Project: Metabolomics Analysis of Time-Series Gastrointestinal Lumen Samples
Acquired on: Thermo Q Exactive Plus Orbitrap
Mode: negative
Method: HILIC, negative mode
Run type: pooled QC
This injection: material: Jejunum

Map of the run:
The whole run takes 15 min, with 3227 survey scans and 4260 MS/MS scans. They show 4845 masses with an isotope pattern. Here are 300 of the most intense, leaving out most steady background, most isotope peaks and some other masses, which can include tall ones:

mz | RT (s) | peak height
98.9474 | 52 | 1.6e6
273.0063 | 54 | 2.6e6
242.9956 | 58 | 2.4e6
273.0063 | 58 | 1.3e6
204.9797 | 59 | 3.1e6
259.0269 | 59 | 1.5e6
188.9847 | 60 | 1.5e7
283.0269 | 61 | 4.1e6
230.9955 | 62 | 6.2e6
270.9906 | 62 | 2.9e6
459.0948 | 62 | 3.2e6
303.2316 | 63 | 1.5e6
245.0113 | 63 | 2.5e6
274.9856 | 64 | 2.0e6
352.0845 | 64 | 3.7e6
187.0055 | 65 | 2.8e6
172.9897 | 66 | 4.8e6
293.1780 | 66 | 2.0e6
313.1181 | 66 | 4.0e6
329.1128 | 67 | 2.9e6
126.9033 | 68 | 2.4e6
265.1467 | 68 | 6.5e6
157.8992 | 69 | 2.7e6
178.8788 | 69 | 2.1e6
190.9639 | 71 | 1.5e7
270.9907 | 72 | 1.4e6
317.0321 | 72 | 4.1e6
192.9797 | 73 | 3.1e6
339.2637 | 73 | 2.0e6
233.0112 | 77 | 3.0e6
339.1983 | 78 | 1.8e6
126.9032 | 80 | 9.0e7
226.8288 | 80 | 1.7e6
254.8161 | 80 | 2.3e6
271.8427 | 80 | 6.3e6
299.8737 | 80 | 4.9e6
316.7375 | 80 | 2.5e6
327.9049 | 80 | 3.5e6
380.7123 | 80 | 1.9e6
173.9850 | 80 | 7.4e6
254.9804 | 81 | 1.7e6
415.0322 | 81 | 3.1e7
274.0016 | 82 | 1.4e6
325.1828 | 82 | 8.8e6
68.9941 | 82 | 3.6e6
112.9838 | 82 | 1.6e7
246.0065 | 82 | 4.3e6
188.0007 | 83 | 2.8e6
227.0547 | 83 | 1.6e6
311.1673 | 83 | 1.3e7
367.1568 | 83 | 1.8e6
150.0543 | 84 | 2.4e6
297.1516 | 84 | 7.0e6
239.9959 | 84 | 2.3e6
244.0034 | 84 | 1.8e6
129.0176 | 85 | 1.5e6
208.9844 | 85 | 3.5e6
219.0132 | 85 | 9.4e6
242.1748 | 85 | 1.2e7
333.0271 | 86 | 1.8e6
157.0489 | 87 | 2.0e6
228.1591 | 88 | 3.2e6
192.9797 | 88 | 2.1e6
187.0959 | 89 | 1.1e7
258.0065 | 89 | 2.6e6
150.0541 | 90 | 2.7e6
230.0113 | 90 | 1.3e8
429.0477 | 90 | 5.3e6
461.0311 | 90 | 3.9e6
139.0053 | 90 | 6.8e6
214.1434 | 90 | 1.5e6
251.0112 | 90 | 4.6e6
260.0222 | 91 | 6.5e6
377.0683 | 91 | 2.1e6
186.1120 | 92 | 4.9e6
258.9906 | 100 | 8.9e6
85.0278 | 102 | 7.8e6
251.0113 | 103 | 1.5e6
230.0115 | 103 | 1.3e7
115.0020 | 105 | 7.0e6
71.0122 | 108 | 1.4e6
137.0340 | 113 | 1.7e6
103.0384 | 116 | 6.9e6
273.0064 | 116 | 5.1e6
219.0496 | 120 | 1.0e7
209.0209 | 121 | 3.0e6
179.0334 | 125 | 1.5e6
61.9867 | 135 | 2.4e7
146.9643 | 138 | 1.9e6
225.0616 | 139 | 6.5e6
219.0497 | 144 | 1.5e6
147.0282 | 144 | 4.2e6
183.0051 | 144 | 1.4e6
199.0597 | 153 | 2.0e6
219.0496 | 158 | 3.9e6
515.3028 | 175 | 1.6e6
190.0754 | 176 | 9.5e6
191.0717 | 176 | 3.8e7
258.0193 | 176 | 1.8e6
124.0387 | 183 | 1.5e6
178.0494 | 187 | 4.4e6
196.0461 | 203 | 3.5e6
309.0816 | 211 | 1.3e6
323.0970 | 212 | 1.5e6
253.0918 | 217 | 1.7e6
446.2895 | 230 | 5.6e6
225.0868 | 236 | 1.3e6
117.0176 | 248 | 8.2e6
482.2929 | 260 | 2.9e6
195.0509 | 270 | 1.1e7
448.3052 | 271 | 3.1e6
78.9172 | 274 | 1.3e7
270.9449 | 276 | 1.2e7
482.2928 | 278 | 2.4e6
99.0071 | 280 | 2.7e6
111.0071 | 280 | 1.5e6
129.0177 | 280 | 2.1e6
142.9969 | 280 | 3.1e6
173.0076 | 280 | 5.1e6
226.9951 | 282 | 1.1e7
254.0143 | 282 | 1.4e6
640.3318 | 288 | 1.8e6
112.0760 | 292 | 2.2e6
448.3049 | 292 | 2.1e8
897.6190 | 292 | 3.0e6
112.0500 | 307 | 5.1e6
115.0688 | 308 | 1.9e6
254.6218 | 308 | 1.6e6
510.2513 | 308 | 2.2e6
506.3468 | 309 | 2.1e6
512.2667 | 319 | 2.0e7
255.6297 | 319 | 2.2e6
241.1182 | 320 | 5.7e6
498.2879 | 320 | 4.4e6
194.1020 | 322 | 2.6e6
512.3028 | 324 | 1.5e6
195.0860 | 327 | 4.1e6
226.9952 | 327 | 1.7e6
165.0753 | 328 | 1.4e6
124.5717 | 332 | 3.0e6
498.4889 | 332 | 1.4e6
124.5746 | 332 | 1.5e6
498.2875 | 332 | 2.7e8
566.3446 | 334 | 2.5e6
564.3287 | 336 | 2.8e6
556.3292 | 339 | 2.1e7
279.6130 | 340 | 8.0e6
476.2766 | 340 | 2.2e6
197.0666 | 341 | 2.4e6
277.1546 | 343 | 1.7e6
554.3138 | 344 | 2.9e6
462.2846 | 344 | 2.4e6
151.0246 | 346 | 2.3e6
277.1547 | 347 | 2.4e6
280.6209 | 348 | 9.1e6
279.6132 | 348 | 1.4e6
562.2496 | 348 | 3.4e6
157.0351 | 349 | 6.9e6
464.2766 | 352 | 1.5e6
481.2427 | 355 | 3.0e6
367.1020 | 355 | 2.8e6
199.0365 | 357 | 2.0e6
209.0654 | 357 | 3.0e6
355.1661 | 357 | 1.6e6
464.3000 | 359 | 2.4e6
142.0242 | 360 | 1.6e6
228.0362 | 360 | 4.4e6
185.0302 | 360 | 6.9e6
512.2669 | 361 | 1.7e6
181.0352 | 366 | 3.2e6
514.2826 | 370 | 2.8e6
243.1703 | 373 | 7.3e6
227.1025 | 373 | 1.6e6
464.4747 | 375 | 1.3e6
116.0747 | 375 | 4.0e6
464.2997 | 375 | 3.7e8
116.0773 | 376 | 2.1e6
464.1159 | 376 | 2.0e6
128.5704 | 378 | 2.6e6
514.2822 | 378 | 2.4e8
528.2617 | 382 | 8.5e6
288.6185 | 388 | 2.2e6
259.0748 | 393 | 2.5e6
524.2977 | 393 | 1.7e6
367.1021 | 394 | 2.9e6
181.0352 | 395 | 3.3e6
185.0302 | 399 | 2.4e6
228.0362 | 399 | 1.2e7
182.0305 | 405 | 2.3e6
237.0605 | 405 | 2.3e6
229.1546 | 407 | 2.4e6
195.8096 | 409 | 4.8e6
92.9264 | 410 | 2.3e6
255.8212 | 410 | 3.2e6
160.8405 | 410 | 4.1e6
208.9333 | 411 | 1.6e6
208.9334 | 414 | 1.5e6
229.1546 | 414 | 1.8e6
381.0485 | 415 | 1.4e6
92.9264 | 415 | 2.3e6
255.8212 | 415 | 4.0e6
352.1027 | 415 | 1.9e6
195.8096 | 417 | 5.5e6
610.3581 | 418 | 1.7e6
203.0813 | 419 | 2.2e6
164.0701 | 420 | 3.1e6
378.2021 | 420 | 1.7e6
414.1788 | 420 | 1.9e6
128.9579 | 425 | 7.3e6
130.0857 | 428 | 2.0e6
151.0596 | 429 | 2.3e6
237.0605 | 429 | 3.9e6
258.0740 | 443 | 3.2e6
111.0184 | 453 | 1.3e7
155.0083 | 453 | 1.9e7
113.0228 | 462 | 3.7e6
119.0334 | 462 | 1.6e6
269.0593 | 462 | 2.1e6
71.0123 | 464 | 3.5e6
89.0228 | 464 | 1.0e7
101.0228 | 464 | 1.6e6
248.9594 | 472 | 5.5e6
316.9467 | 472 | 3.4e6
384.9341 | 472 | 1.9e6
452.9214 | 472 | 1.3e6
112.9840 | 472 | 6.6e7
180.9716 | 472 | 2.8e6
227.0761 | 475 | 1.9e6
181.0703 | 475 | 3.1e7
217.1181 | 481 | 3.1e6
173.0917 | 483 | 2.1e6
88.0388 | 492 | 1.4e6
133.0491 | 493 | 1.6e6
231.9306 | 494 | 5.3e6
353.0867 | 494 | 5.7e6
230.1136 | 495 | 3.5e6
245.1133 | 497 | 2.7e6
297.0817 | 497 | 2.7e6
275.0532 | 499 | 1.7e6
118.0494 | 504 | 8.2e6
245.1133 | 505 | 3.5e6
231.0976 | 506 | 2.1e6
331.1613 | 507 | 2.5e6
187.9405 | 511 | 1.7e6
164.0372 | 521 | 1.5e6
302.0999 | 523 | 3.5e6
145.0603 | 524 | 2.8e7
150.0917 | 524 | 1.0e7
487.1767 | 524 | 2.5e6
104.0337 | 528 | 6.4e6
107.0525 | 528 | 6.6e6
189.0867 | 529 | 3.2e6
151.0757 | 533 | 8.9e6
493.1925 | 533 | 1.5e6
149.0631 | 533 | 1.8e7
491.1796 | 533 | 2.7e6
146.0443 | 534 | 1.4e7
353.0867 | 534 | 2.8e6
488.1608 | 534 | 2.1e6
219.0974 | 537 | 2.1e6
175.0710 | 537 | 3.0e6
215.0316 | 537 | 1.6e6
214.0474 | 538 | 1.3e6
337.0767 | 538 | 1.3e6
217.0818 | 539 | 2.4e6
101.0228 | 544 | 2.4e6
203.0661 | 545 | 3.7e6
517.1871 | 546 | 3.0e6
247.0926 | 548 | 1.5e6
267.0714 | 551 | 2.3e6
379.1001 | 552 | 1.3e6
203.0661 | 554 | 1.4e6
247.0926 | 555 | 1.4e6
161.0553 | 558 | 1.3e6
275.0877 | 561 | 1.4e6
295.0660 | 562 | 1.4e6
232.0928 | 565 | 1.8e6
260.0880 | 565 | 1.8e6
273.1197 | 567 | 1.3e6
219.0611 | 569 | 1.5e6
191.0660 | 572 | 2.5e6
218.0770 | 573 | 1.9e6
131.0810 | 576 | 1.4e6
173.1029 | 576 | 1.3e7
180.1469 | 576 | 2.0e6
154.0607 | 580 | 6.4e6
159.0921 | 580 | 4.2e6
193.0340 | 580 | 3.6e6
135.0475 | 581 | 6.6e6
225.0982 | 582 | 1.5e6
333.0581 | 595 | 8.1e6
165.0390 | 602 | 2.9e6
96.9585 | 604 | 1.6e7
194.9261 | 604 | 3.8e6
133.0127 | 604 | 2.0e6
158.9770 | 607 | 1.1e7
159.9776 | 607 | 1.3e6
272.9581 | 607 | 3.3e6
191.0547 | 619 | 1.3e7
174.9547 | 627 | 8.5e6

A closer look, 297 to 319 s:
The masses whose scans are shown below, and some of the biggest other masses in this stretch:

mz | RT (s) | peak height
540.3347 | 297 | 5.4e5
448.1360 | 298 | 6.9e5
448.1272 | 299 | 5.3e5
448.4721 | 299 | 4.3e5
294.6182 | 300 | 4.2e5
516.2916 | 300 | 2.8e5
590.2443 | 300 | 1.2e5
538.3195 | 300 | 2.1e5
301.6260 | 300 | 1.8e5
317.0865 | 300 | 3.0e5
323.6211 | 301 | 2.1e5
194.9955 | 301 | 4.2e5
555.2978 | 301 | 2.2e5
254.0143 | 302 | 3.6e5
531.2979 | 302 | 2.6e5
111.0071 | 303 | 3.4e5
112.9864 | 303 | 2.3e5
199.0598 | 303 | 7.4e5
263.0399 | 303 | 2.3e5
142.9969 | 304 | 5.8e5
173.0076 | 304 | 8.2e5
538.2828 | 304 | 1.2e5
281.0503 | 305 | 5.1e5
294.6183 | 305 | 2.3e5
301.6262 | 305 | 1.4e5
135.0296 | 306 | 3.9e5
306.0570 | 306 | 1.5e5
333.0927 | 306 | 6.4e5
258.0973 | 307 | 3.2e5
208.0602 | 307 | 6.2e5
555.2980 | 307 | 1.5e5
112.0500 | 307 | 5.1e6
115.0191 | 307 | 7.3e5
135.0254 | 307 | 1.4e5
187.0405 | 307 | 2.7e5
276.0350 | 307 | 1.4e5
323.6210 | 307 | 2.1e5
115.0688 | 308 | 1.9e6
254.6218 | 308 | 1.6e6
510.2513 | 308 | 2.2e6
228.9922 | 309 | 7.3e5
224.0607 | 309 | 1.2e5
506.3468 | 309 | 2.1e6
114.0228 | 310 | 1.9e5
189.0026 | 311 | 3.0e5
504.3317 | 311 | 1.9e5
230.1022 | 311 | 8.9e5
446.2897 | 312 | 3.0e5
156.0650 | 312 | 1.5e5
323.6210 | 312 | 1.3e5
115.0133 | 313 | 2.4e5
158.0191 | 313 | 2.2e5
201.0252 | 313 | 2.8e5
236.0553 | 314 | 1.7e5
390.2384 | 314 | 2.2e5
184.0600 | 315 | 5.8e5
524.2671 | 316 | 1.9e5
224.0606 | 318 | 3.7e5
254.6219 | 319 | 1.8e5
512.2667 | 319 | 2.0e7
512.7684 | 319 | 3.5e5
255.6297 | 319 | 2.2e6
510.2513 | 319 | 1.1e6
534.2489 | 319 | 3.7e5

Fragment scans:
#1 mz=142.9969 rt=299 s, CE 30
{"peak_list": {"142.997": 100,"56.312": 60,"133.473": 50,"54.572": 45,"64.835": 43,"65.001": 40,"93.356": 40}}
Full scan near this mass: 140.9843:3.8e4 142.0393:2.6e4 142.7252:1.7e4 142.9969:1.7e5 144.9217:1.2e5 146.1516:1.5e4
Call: Ion formula probably C5H3O5-. A better scan would help confirm this. Much of the strong signal is not assigned to this ion.

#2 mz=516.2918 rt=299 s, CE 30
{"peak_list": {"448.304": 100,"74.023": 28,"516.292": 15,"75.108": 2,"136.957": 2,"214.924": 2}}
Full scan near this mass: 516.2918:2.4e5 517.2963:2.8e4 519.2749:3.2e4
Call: [M-H+HCOONa]- of C26H43NO5; probably Glycoursodeoxycholic acid, CC(CCC(=O)NCC(=O)O)C1CCC2C3C(O)CC4CC(O)CCC4(C)C3CCC12C or a near isomer. Another ion of the same compound would help confirm this.
Assigned peaks: 516.292: C27H43NNaO7- precursor | 448.304: C26H42NO5- (loss of CHNaO2) | 74.023: C2H4NO2-

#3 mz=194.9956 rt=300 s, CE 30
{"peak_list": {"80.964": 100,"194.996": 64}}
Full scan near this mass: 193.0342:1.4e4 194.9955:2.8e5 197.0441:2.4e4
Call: Ion formula probably C5H7O6S-.
Assigned peaks: 194.996: C5H7O6S- precursor | 80.964: HO3S- (loss of C5H6O3)

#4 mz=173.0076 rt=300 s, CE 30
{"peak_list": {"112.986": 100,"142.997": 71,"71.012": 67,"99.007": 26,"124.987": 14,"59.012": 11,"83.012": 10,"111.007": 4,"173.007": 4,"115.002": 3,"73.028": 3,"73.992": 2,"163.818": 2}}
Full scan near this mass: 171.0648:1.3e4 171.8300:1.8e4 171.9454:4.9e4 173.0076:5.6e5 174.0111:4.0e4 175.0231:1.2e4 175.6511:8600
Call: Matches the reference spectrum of Dehydroascorbic acid. Formula C6H6O6, ion [M-H]-, structure O=C1OC(C(O)CO)C(=O)C1=O.
Assigned peaks: 173.007: C6H5O6- precursor | 142.997: C5H3O5- (loss of CH2O) | 115.002: C4H3O4- (loss of C2H2O2) | 112.986: C4HO4- from *C1OC(=O)C(=O)C1=O | 111.007: C5H3O3- (loss of CH2O3) | 99.007: C4H3O3- (loss of C2H2O3) | 83.012: C4H3O2- (loss of C2H2O4) | 73.028: C3H5O2- (loss of C3O4) | 71.012: C3H3O2- (loss of C3H2O4) | 59.012: C2H3O2- acetate or sugar cross-ring ion

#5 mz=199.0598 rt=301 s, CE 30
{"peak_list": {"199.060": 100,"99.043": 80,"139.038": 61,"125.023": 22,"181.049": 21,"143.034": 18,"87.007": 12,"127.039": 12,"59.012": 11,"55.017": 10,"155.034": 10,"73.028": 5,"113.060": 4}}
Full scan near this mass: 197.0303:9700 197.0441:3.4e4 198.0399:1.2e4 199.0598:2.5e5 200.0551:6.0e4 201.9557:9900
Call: Level 4: C9H11O5-.
Assigned peaks: 199.060: C9H11O5- precursor | 181.049: C9H9O4- (loss of H2O) | 155.034: C7H7O4- (loss of C2H4O) | 143.034: C6H7O4- (loss of C3H4O) | 139.038: C7H7O3- (loss of C2H4O2) | 127.039: C6H7O3- (loss of C3H4O2) | 125.023: C6H5O3- (loss of C3H6O2) | 113.060: C6H9O2- (loss of C3H2O3) | 99.043: C5H7O2- (loss of C4H4O3) | 87.007: C3H3O3- (loss of C6H8O2) | 73.028: C3H5O2- (loss of C6H6O3) | 59.012: C2H3O2- (loss of C7H8O3) | 55.017: C3H3O- (loss of C6H8O4)

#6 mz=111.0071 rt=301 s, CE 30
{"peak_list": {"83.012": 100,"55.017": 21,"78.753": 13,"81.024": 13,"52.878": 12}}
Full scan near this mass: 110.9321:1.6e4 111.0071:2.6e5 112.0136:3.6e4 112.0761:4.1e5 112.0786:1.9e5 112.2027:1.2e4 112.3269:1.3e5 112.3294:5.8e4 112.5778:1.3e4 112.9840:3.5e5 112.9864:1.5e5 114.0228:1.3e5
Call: Likely formula C5H4O3 ([M-H]-, ion C5H3O3-). A better scan would help confirm this.
Assigned peaks: 83.012: C4H3O2- (loss of CO) | 55.017: C3H3O- (loss of C2O2)
Structure candidates for C5H4O3 [M-H]-, most likely first: 3-hydroxy-2H-pyran-2-one, O=c1occcc1O: 0.07 | 3-Hydroxy-4H-pyran-4-one, O=c1ccocc1O: 0.03 | other: 0.90

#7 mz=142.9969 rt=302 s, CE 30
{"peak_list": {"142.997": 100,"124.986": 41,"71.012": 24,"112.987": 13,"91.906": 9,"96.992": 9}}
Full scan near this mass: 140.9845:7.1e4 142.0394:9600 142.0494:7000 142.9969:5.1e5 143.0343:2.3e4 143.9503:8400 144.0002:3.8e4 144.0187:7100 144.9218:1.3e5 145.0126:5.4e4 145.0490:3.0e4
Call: The ion is C5H3O5-.
Assigned peaks: 142.997: C5H3O5- precursor | 112.987: C4HO4- (loss of CH2O) | 96.992: C4HO3- (loss of CH2O2) | 71.012: C3H3O2- (loss of C2O3)

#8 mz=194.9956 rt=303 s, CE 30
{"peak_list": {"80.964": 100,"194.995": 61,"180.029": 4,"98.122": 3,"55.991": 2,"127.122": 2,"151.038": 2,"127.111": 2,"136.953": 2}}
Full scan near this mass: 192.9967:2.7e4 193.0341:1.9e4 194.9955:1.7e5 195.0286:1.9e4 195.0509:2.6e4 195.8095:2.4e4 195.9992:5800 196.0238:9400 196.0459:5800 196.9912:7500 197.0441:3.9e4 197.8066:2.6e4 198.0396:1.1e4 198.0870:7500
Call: Ion formula probably C5H7O6S-.
Assigned peaks: 194.995: C5H7O6S- precursor | 80.964: HO3S- (loss of C5H6O3)

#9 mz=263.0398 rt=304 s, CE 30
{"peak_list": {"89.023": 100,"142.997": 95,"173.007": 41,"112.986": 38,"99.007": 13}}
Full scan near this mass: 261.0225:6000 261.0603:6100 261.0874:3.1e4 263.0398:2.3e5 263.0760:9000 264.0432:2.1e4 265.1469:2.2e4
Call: The ion is C9H11O9-.
Assigned peaks: 173.007: C6H5O6- (loss of C3H6O3) | 142.997: C5H3O5- (loss of C4H8O4) | 112.986: C4HO4- (loss of C5H10O5) | 99.007: C4H3O3- (loss of C5H8O6) | 89.023: C3H5O3- (loss of C6H6O6)

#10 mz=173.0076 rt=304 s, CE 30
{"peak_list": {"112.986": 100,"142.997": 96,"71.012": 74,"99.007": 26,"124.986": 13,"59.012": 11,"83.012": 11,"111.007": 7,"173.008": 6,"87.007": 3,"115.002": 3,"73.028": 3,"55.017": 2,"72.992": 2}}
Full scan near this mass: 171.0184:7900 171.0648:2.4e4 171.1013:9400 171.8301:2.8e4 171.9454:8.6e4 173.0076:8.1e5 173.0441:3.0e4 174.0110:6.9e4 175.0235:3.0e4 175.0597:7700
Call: [M-H]- of Dehydroascorbic acid (C6H6O6); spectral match. O=C1OC(C(O)CO)C(=O)C1=O. Class: Lactones.
Assigned peaks: 173.008: C6H5O6- precursor | 142.997: C5H3O5- (loss of CH2O) | 115.002: C4H3O4- (loss of C2H2O2) | 112.986: C4HO4- from *C1OC(=O)C(=O)C1=O | 111.007: C5H3O3- (loss of CH2O3) | 99.007: C4H3O3- (loss of C2H2O3) | 87.007: C3H3O3- (loss of C3H2O3) | 83.012: C4H3O2- (loss of C2H2O4) | 73.028: C3H5O2- (loss of C3O4) | 72.992: C2HO3- (loss of C4H4O3) | 71.012: C3H3O2- (loss of C3H2O4) | 59.012: C2H3O2- acetate or sugar cross-ring ion | 55.017: C3H3O- (loss of C3H2O5)

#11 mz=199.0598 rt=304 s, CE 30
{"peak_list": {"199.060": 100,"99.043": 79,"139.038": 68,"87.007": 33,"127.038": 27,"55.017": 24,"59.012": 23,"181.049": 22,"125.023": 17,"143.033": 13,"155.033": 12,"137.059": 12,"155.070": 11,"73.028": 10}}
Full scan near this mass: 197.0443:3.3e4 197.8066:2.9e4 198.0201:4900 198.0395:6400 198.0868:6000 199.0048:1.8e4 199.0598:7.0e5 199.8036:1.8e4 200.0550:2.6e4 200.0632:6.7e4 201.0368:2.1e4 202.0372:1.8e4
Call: Ion formula probably C9H11O5-. The call may need more than this one scan.
Assigned peaks: 199.060: C9H11O5- precursor | 181.049: C9H9O4- (loss of H2O) | 155.070: C8H11O3- (loss of CO2) | 155.033: C7H7O4- (loss of C2H4O) | 143.033: C6H7O4- (loss of C3H4O) | 139.038: C7H7O3- (loss of C2H4O2) | 137.059: C8H9O2- (loss of CH2O3) | 127.038: C6H7O3- (loss of C3H4O2) | 125.023: C6H5O3- (loss of C3H6O2) | 99.043: C5H7O2- (loss of C4H4O3) | 87.007: C3H3O3- (loss of C6H8O2) | 73.028: C3H5O2- (loss of C6H6O3) | 59.012: C2H3O2- (loss of C7H8O3) | 55.017: C3H3O- (loss of C6H8O4)

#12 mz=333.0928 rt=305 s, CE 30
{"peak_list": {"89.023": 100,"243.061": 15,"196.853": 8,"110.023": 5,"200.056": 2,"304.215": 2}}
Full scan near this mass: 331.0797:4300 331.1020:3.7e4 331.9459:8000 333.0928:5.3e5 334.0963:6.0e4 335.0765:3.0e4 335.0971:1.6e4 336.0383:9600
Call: Ion formula probably C12H17N2O9-.
Assigned peaks: 243.061: C9H11N2O6- (loss of C3H6O3) | 110.023: C5H4NO2- | 89.023: C3H5O3-

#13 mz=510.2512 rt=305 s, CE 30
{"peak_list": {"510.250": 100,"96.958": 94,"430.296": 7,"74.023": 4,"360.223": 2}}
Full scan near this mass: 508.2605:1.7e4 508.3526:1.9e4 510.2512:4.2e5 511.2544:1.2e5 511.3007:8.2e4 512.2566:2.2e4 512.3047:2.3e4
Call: Likely formula C26H41NO7S ([M-H]-, ion C26H40NO7S-). Likely class: Steroids and steroid derivatives.
Assigned peaks: 510.250: C26H40NO7S- precursor | 430.296: C26H40NO4- (loss of SO3) | 96.958: HO4S-
Structure candidates for C26H41NO7S [M-H]-, most likely first: CC(CCC(=O)NCC(=O)O)C1CCC2C3CC=C4CC(OS(=O)(=O)O)CCC4(C)C3CCC12C: 0.49 | other: 0.51

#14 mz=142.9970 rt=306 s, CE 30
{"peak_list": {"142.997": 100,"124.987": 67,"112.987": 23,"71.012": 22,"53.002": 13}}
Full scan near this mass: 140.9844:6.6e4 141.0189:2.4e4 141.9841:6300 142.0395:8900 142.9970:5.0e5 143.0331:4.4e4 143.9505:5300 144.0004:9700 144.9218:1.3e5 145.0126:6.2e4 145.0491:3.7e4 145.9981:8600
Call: The ion is C5H3O5-.
Assigned peaks: 142.997: C5H3O5- precursor | 112.987: C4HO4- (loss of CH2O) | 71.012: C3H3O2- (loss of C2O3) | 53.002: C3HO- (loss of C2H2O4)

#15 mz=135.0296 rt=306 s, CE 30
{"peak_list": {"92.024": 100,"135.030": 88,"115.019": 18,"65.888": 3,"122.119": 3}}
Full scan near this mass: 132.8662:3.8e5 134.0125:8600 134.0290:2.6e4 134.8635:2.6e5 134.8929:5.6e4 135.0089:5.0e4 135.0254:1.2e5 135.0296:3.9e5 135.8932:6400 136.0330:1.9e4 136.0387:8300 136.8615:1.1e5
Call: Ion formula probably C5H3N4O-. The spectrum may be mixed.
Assigned peaks: 135.030: C5H3N4O- precursor | 92.024: C4H2N3- (loss of HNCO)

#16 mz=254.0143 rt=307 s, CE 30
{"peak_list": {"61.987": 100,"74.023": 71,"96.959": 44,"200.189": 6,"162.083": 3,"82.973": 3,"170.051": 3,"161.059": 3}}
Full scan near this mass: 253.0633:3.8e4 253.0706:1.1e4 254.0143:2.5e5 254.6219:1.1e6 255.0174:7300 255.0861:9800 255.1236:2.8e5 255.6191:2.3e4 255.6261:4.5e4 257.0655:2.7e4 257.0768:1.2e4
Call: Low-mass fragments fit 74.023 C2H4NO2-. Often a marker: 74.023 (glycinate); isomers are possible. Ranked ion formulas (unconfirmed): C7H12NO5S2-, score 0.44. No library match.

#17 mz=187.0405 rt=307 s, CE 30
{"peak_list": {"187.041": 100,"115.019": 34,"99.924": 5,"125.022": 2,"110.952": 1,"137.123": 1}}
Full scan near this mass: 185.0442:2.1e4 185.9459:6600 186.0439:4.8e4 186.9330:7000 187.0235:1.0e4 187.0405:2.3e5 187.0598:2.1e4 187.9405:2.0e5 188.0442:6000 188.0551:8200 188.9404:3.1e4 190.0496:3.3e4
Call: Ranked ion formulas (unconfirmed): C11H7O3-, score 0.44. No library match.

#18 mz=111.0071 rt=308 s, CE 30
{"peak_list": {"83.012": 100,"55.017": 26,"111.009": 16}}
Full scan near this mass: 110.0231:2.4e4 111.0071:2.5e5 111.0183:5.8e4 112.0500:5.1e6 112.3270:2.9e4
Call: Likely formula C5H4O3 ([M-H]-, ion C5H3O3-). A better scan would help confirm this.
Assigned peaks: 111.009: C5H3O3- precursor | 83.012: C4H3O2- (loss of CO) | 55.017: C3H3O- (loss of C2O2)
Structure candidates for C5H4O3 [M-H]-, most likely first: 3-hydroxy-2H-pyran-2-one, O=c1occcc1O: 0.14 | 3-Hydroxy-4H-pyran-4-one, O=c1ccocc1O: 0.06 | other: 0.80

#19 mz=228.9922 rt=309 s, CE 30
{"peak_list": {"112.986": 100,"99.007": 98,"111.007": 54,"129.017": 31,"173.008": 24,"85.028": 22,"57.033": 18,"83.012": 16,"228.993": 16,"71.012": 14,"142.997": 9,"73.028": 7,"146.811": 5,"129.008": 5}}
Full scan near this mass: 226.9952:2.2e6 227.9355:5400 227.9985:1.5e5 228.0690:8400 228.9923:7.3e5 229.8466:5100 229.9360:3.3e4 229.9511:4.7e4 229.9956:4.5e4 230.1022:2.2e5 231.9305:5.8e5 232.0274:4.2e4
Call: Ion formula probably C6H8ClO7-. What was isolated is the M+2 isotope of that ion.

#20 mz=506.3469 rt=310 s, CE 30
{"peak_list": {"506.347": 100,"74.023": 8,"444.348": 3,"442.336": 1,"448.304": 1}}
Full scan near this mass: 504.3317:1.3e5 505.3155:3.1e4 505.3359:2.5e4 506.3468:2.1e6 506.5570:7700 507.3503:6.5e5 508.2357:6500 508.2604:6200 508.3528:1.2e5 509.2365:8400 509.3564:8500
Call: Likely formula C29H49NO6 ([M-H]-, ion C29H48NO6-). Likely class: Steroids and steroid derivatives.
Assigned peaks: 506.347: C29H48NO6- precursor | 448.304: C26H42NO5- (loss of C3H6O) | 74.023: C2H4NO2-

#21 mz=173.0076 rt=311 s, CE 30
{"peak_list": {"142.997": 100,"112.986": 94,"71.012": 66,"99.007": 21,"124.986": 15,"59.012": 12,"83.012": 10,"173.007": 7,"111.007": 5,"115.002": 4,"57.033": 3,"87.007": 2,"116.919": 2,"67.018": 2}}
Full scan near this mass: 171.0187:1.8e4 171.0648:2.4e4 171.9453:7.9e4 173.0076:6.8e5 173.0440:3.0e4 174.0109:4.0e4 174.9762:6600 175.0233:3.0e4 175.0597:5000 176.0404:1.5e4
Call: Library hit: Dehydroascorbic acid; C6H6O6; [M-H]-; O=C1OC(C(O)CO)C(=O)C1=O.
Assigned peaks: 173.007: C6H5O6- precursor | 142.997: C5H3O5- (loss of CH2O) | 115.002: C4H3O4- (loss of C2H2O2) | 112.986: C4HO4- from *C1OC(=O)C(=O)C1=O | 111.007: C5H3O3- (loss of CH2O3) | 99.007: C4H3O3- (loss of C2H2O3) | 87.007: C3H3O3- (loss of C3H2O3) | 83.012: C4H3O2- (loss of C2H2O4) | 71.012: C3H3O2- (loss of C3H2O4) | 67.018: C4H3O- (loss of C2H2O5) | 59.012: C2H3O2- acetate or sugar cross-ring ion | 57.033: C3H5O- (loss of C3O5)

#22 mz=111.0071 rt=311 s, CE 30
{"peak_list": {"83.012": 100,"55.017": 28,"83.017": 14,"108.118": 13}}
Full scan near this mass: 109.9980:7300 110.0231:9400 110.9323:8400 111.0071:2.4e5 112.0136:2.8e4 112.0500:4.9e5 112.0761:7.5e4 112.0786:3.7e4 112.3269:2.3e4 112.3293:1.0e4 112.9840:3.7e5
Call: Likely formula C5H4O3 ([M-H]-, ion C5H3O3-). A better scan would help confirm this.
Assigned peaks: 83.012: C4H3O2- (loss of CO) | 55.017: C3H3O- (loss of C2O2)
Structure candidates for C5H4O3 [M-H]-, most likely first: 3-hydroxy-2H-pyran-2-one, O=c1occcc1O: 0.14 | 3-Hydroxy-4H-pyran-4-one, O=c1ccocc1O: 0.06 | other: 0.80

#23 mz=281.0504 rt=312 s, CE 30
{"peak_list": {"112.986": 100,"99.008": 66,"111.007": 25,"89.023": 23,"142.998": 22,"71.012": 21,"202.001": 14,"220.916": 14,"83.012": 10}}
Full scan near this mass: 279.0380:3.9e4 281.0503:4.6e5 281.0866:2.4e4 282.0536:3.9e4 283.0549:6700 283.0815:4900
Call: Ion formula probably C9H13O10-.
Assigned peaks: 142.998: C5H3O5- (loss of C4H10O5) | 112.986: C4HO4- (loss of C5H12O6) | 111.007: C5H3O3- (loss of C4H10O7) | 99.008: C4H3O3- (loss of C5H10O7) | 89.023: C3H5O3- (loss of C6H8O7) | 83.012: C4H3O2- (loss of C5H10O8) | 71.012: C3H3O2-
Structure candidates for C9H14O10 [M-H]-, most likely first: 2,3,5-trihydroxy-4-(2-hydroxypropanoyloxy)hexanedioic acid, CC(O)C(=O)OC(C(O)C(=O)O)C(O)C(O)C(=O)O: 0.06 | O=C(O)CC(O)(CC(=O)OC(O)C(O)CO)C(=O)O: 0.04 | O=C(O)C(C(=O)O)C1(O)OC(CO)C(O)C(O)C1O (in silico): 0.03 | other: 0.87

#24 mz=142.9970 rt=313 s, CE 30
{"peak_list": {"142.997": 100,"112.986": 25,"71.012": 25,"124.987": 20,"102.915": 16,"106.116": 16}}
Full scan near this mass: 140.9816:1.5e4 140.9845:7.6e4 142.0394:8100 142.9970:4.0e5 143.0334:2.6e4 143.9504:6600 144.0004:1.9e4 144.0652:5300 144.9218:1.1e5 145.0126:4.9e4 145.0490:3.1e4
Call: Ion formula probably C5H3O5-.
Assigned peaks: 142.997: C5H3O5- precursor | 112.986: C4HO4- (loss of CH2O) | 71.012: C3H3O2- (loss of C2O3)

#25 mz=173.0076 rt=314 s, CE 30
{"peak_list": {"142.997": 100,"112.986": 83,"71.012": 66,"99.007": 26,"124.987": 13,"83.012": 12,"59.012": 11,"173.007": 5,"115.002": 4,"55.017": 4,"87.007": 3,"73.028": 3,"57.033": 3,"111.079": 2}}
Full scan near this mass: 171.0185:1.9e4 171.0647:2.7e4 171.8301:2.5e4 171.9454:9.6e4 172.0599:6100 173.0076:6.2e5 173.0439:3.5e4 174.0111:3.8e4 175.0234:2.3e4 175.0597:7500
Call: [M-H]- of Dehydroascorbic acid (C6H6O6); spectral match. O=C1OC(C(O)CO)C(=O)C1=O. Compound class: Lactones.
Assigned peaks: 173.007: C6H5O6- precursor | 142.997: C5H3O5- (loss of CH2O) | 115.002: C4H3O4- (loss of C2H2O2) | 112.986: C4HO4- from *C1OC(=O)C(=O)C1=O | 99.007: C4H3O3- (loss of C2H2O3) | 87.007: C3H3O3- (loss of C3H2O3) | 83.012: C4H3O2- (loss of C2H2O4) | 73.028: C3H5O2- (loss of C3O4) | 71.012: C3H3O2- (loss of C3H2O4) | 59.012: C2H3O2- acetate or sugar cross-ring ion | 57.033: C3H5O- (loss of C3O5) | 55.017: C3H3O- (loss of C3H2O5)

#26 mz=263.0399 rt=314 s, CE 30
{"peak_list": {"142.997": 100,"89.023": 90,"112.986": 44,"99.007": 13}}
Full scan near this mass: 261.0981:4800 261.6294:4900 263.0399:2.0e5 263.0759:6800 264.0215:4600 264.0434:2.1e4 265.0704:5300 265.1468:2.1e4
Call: Likely formula C9H12O9 ([M-H]-, ion C9H11O9-).
Assigned peaks: 142.997: C5H3O5- (loss of C4H8O4) | 112.986: C4HO4- (loss of C5H10O5) | 99.007: C4H3O3- (loss of C5H8O6) | 89.023: C3H5O3- (loss of C6H6O6)

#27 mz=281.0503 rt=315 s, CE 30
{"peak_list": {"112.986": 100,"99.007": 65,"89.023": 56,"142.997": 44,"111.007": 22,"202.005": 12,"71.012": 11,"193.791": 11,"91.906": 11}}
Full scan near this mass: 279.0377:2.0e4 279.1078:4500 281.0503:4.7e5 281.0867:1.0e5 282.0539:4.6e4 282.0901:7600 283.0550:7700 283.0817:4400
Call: Ion formula probably C9H13O10-.
Assigned peaks: 142.997: C5H3O5- (loss of C4H10O5) | 112.986: C4HO4- (loss of C5H12O6) | 111.007: C5H3O3- (loss of C4H10O7) | 99.007: C4H3O3- (loss of C5H10O7) | 89.023: C3H5O3- (loss of C6H8O7) | 71.012: C3H3O2-
Structure candidates for C9H14O10 [M-H]-, most likely first: 2,3,5-trihydroxy-4-(2-hydroxypropanoyloxy)hexanedioic acid, CC(O)C(=O)OC(C(O)C(=O)O)C(O)C(O)C(=O)O: 0.06 | O=C(O)CC(O)(CC(=O)OC(O)C(O)CO)C(=O)O: 0.04 | O=C(O)C(C(=O)O)C1(O)OC(CO)C(O)C(O)C1O (in silico): 0.03 | other: 0.87

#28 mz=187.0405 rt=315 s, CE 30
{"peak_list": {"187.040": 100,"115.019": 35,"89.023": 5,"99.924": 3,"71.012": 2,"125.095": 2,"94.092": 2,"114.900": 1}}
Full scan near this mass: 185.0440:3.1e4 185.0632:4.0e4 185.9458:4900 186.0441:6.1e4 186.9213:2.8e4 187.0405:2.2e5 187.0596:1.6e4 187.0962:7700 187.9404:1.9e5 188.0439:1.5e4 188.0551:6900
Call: Low-mass fragments fit 89.023 C3H5O3-, 71.012 C3H3O2-. Ranked ion formulas (unconfirmed): C11H7O3-, score 0.60. The first would be C11H8O3 as [M-H]-. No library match.

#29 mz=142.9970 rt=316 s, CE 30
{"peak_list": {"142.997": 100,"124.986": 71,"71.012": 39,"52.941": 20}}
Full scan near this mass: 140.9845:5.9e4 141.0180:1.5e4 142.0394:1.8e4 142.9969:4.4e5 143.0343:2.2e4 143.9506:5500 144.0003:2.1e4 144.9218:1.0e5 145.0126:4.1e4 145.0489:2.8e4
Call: Ion formula probably C5H3O5-.
Assigned peaks: 142.997: C5H3O5- precursor | 71.012: C3H3O2- (loss of C2O3)

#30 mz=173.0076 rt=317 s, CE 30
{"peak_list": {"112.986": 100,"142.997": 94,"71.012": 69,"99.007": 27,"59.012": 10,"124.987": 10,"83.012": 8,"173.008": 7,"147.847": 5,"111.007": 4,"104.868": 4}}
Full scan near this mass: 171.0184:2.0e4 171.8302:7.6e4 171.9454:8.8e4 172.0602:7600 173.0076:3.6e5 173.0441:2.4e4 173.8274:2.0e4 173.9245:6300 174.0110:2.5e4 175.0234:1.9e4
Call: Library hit: Dehydroascorbic acid; C6H6O6; [M-H]-; O=C1OC(C(O)CO)C(=O)C1=O. Class: Organoheterocyclic compounds / Lactones.
Assigned peaks: 173.008: C6H5O6- precursor | 142.997: C5H3O5- (loss of CH2O) | 112.986: C4HO4- from *C1OC(=O)C(=O)C1=O | 111.007: C5H3O3- (loss of CH2O3) | 99.007: C4H3O3- (loss of C2H2O3) | 83.012: C4H3O2- (loss of C2H2O4) | 71.012: C3H3O2- (loss of C3H2O4) | 59.012: C2H3O2- acetate or sugar cross-ring ion

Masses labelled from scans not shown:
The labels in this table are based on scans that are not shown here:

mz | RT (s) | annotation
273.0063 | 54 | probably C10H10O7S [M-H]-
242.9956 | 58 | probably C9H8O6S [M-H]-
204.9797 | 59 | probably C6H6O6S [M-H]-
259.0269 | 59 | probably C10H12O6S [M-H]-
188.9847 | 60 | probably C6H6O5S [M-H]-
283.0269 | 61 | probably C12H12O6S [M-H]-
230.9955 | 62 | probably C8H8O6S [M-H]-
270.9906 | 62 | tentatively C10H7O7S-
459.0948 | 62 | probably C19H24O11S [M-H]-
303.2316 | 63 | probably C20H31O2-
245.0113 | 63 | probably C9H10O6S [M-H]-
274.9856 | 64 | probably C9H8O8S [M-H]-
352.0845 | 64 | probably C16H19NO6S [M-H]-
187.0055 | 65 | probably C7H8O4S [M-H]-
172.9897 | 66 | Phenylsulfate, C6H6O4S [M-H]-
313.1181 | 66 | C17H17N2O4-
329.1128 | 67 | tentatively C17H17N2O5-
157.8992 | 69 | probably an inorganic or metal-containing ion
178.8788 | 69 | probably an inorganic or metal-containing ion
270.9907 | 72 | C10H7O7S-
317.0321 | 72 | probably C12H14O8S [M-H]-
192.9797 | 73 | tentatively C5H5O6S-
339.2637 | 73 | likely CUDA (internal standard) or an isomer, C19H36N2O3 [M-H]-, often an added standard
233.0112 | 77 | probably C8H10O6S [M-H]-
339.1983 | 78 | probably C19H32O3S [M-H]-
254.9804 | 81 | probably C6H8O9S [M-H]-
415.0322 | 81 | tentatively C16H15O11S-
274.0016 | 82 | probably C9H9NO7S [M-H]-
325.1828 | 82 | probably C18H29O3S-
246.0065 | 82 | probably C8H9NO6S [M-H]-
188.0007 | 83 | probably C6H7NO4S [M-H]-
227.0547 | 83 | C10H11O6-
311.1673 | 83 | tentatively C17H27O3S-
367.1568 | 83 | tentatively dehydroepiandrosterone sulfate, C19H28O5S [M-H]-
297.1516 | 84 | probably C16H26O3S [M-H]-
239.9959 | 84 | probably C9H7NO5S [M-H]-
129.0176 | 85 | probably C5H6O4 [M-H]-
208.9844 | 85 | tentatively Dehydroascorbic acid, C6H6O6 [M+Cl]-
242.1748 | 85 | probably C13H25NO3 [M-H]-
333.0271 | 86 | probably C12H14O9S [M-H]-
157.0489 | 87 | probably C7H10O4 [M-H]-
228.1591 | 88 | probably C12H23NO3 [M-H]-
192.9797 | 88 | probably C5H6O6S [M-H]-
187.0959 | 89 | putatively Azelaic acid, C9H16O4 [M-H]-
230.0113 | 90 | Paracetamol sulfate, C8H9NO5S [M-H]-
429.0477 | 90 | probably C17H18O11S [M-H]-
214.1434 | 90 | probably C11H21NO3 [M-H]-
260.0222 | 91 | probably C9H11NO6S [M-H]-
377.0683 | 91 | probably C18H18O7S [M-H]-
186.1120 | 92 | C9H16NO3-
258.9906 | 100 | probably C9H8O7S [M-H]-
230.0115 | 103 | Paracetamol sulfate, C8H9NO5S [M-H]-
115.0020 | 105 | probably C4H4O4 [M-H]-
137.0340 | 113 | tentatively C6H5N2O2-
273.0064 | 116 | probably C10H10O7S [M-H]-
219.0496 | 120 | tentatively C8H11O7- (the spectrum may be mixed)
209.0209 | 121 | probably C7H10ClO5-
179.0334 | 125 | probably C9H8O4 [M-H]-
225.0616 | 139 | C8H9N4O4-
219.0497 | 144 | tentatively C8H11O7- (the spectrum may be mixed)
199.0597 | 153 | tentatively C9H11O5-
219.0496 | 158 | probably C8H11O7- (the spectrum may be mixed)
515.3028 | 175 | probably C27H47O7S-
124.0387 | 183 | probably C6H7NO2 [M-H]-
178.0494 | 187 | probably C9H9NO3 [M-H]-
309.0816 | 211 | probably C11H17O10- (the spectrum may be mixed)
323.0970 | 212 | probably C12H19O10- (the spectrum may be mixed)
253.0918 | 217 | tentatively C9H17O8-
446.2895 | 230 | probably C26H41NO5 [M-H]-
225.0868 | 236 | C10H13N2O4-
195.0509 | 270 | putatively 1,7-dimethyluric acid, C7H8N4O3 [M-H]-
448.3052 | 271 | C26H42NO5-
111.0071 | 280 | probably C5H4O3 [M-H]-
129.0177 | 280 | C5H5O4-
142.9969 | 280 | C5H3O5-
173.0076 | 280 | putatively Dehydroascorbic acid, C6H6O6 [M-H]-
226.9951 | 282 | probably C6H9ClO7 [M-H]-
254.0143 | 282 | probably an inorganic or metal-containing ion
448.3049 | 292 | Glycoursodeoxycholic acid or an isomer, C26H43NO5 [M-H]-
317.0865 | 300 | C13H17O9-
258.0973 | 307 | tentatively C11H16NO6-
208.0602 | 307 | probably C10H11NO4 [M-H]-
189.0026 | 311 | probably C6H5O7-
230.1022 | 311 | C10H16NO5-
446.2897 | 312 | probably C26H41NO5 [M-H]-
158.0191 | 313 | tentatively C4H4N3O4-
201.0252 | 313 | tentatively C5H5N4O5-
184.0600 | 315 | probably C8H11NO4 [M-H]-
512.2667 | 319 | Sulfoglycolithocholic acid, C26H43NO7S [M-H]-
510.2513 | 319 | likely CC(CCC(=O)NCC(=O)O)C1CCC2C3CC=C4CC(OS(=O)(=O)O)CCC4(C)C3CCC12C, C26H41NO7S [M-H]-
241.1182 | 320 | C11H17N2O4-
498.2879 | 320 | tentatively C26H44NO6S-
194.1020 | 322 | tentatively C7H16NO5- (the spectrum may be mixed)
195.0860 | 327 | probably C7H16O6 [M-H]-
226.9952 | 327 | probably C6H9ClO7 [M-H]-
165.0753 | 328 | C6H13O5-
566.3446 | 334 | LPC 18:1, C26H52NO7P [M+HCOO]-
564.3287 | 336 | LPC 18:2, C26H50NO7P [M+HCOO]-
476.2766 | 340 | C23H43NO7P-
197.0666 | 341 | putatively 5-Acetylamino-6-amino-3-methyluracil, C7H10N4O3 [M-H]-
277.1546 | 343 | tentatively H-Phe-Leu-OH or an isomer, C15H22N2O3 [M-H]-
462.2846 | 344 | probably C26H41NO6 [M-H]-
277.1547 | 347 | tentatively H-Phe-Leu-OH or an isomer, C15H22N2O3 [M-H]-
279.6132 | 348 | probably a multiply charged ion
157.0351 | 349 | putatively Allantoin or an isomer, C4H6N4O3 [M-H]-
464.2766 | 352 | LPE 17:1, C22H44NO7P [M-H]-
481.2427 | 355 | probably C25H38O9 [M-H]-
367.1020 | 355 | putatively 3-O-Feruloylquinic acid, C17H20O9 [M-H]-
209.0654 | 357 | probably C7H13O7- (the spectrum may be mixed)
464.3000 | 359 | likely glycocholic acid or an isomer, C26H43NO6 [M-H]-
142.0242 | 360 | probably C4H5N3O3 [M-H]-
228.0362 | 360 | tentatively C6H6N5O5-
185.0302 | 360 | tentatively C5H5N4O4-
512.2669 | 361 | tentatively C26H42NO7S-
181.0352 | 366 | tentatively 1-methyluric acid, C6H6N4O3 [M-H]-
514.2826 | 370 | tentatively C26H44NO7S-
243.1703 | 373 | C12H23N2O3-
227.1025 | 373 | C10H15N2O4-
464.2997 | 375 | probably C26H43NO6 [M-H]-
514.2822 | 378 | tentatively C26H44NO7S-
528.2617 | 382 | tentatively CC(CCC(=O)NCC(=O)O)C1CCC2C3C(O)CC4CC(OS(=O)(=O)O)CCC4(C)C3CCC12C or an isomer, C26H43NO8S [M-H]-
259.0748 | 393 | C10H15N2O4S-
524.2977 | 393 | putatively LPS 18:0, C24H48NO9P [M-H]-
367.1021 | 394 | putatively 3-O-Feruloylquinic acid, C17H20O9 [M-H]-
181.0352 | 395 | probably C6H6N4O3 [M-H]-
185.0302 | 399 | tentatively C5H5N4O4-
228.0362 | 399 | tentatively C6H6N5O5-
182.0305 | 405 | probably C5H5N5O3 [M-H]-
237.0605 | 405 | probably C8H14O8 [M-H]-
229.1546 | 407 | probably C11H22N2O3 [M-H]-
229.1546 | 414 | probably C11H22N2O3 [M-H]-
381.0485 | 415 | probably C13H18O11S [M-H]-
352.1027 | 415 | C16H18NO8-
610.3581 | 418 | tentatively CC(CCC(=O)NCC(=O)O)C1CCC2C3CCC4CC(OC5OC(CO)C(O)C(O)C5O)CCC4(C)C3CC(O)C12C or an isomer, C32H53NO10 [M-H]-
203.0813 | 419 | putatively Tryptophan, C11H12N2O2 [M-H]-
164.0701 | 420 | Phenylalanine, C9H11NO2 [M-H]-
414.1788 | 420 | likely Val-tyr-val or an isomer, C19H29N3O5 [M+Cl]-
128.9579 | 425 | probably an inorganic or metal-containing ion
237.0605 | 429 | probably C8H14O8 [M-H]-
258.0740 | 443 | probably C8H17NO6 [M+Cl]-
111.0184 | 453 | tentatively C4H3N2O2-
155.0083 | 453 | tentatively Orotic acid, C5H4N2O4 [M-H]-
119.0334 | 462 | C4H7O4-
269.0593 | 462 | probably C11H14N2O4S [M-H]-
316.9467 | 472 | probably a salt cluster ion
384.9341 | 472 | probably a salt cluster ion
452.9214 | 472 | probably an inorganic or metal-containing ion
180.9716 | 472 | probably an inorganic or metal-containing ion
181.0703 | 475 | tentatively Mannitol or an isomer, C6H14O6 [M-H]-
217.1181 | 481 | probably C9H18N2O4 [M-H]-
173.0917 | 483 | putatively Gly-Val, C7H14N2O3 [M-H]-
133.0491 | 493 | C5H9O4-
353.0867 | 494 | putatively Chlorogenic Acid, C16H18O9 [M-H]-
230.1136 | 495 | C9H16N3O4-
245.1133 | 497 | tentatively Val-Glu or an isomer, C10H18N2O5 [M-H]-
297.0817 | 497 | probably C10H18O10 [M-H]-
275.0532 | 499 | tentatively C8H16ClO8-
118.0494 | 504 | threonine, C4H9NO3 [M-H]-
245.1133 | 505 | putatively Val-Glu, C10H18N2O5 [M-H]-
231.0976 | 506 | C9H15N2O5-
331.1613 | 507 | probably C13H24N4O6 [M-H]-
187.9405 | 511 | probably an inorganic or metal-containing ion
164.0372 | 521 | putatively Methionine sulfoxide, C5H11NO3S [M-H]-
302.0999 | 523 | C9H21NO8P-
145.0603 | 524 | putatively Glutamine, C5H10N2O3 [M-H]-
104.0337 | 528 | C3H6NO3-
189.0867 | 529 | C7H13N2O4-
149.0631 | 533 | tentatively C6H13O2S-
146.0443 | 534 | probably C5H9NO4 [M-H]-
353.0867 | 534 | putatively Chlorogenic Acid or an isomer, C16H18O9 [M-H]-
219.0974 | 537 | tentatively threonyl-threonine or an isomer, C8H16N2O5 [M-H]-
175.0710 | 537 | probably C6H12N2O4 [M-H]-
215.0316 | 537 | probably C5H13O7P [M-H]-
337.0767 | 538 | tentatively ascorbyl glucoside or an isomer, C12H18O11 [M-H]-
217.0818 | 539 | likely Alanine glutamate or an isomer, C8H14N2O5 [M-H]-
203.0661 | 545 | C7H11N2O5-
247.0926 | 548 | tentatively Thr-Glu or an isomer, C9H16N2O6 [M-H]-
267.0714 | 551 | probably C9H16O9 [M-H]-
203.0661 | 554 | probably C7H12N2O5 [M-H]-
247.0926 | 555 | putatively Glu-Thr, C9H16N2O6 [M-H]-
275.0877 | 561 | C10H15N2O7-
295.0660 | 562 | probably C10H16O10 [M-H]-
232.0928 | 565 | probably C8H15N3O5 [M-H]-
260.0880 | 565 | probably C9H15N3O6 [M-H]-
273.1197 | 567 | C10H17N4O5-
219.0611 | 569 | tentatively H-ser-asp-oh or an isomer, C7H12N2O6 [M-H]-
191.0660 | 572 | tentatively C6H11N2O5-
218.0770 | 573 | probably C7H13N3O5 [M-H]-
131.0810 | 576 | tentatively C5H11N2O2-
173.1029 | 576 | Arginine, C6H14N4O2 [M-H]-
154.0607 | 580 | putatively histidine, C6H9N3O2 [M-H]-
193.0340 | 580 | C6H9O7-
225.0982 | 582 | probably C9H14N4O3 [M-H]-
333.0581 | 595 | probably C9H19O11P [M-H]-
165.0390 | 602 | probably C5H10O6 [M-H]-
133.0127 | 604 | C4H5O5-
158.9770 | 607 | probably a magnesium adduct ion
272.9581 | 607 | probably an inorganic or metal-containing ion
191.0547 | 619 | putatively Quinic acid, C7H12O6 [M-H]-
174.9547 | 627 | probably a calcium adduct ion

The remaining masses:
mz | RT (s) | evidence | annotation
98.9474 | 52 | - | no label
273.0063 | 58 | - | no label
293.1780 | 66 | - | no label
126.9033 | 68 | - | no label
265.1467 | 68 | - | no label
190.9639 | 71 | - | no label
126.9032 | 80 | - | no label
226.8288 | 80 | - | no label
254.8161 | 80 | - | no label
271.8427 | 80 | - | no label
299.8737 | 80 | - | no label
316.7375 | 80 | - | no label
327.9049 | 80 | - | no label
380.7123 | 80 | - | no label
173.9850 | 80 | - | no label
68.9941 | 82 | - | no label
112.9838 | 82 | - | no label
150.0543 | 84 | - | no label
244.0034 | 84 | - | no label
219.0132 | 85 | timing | probably [M+HCOO]- of the molecule that gives 208.9844 (tentatively Dehydroascorbic acid)
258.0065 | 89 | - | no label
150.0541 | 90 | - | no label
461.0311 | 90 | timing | probably [2M-H]- of the molecule that gives 230.0113 (Paracetamol sulfate)
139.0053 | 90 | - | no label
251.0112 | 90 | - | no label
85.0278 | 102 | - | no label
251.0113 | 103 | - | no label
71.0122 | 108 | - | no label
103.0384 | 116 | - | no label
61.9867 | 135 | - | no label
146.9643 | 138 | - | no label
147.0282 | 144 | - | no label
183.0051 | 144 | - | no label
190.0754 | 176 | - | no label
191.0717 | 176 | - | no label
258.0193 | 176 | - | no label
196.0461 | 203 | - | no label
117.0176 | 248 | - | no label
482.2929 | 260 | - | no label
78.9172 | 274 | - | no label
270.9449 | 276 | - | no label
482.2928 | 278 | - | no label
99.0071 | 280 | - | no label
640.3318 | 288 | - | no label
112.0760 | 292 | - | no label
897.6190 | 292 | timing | probably [2M-H]- of the molecule that gives 448.3049 (Glycoursodeoxycholic acid or an isomer)
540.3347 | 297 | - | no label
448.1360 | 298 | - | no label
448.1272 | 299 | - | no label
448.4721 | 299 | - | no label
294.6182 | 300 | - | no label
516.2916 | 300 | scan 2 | likely Glycoursodeoxycholic acid or an isomer, C26H43NO5 [M-H+HCOONa]-
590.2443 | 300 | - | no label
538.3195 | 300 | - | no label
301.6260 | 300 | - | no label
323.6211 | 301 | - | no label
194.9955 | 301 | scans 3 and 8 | tentatively C5H7O6S-
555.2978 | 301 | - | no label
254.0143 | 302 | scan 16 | no label
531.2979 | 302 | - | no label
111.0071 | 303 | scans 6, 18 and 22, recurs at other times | probably C5H4O3 [M-H]- (perhaps background, or a peak's tail)
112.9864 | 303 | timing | probably an in-source fragment of the molecule that gives 281.0503 (tentatively C9H13O10-)
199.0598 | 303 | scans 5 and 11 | C9H11O5-
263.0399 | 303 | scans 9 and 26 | probably C9H12O9 [M-H]-
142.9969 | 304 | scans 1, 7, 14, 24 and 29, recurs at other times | tentatively C5H3O5- (the spectrum may be mixed) (perhaps background, or a peak's tail)
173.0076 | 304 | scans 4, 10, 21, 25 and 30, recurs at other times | putatively Dehydroascorbic acid, C6H6O6 [M-H]- (perhaps background, or a peak's tail)
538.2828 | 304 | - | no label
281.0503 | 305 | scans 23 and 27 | tentatively C9H13O10-
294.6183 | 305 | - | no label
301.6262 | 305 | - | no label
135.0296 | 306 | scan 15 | tentatively C5H3N4O- (the spectrum may be mixed)
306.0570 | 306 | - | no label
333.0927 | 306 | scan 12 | tentatively C12H17N2O9-
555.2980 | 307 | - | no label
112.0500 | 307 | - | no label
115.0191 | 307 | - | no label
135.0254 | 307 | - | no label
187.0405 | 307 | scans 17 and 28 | no label
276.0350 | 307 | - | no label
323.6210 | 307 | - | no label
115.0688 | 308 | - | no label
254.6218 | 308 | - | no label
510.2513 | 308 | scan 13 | probably C26H41NO7S [M-H]-
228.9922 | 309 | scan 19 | perhaps an isotope peak of C6H8ClO7-
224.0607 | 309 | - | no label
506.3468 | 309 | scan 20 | probably C29H49NO6 [M-H]-
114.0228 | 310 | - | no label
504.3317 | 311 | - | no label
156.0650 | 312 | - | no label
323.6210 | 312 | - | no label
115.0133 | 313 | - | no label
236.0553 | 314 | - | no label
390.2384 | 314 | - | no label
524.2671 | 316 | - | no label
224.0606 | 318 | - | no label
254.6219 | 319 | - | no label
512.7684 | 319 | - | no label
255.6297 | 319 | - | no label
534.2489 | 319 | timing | probably [M+Na-2H]- of the molecule that gives 512.2667 (Sulfoglycolithocholic acid)
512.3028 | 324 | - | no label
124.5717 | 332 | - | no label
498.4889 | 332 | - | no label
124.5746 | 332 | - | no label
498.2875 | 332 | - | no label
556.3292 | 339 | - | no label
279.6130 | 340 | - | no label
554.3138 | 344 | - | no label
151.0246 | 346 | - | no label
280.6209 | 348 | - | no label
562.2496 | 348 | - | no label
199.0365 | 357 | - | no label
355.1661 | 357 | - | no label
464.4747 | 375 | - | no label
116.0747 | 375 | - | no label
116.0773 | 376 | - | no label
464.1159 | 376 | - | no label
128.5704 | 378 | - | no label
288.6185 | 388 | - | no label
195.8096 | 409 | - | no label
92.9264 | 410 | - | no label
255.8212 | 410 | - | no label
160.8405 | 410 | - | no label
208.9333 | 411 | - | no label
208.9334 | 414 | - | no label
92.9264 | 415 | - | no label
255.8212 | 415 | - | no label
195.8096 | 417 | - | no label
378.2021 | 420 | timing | probably [M-H]- of the molecule that gives 414.1788 (likely Val-tyr-val or an isomer)
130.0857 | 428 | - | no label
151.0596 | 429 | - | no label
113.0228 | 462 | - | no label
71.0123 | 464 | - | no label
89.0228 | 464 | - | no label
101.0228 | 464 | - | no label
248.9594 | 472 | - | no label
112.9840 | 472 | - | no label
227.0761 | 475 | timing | probably [M+HCOO]- of the molecule that gives 181.0703 (tentatively Mannitol or an isomer)
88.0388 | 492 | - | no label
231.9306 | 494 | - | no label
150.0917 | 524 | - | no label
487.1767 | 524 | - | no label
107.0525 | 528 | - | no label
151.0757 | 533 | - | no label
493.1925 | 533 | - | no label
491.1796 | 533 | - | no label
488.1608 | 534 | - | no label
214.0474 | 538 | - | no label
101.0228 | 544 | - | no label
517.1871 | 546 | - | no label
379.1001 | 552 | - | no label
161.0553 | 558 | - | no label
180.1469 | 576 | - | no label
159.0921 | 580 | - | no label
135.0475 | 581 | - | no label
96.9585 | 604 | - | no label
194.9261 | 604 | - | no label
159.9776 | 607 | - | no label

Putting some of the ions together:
- At 85 s, 2 masses probably come from one molecule, tentatively Dehydroascorbic acid (C6H6O6): 208.9844 [M+Cl]- and 219.0132 [M+HCOO]-.
- At 90 s, 2 masses probably come from one molecule, Paracetamol sulfate (C8H9NO5S): 230.0113 [M-H]- and 461.0311 [2M-H]-.
- At 292 s, 2 masses probably come from one molecule, Glycoursodeoxycholic acid or an isomer (C26H43NO5): 448.3049 [M-H]- and 897.6190 [2M-H]-.
- At 319 s, 2 masses probably come from one molecule, Sulfoglycolithocholic acid (C26H43NO7S): 512.2667 [M-H]- and 534.2489 [M+Na-2H]-.
- At 420 s, 2 masses probably come from one molecule, likely Val-tyr-val or an isomer (C19H29N3O5): 414.1788 [M+Cl]- and 378.2021 [M-H]-.
- At 475 s, 2 masses probably come from one molecule, tentatively Mannitol or an isomer (C6H14O6): 181.0703 [M-H]- and 227.0761 [M+HCOO]-.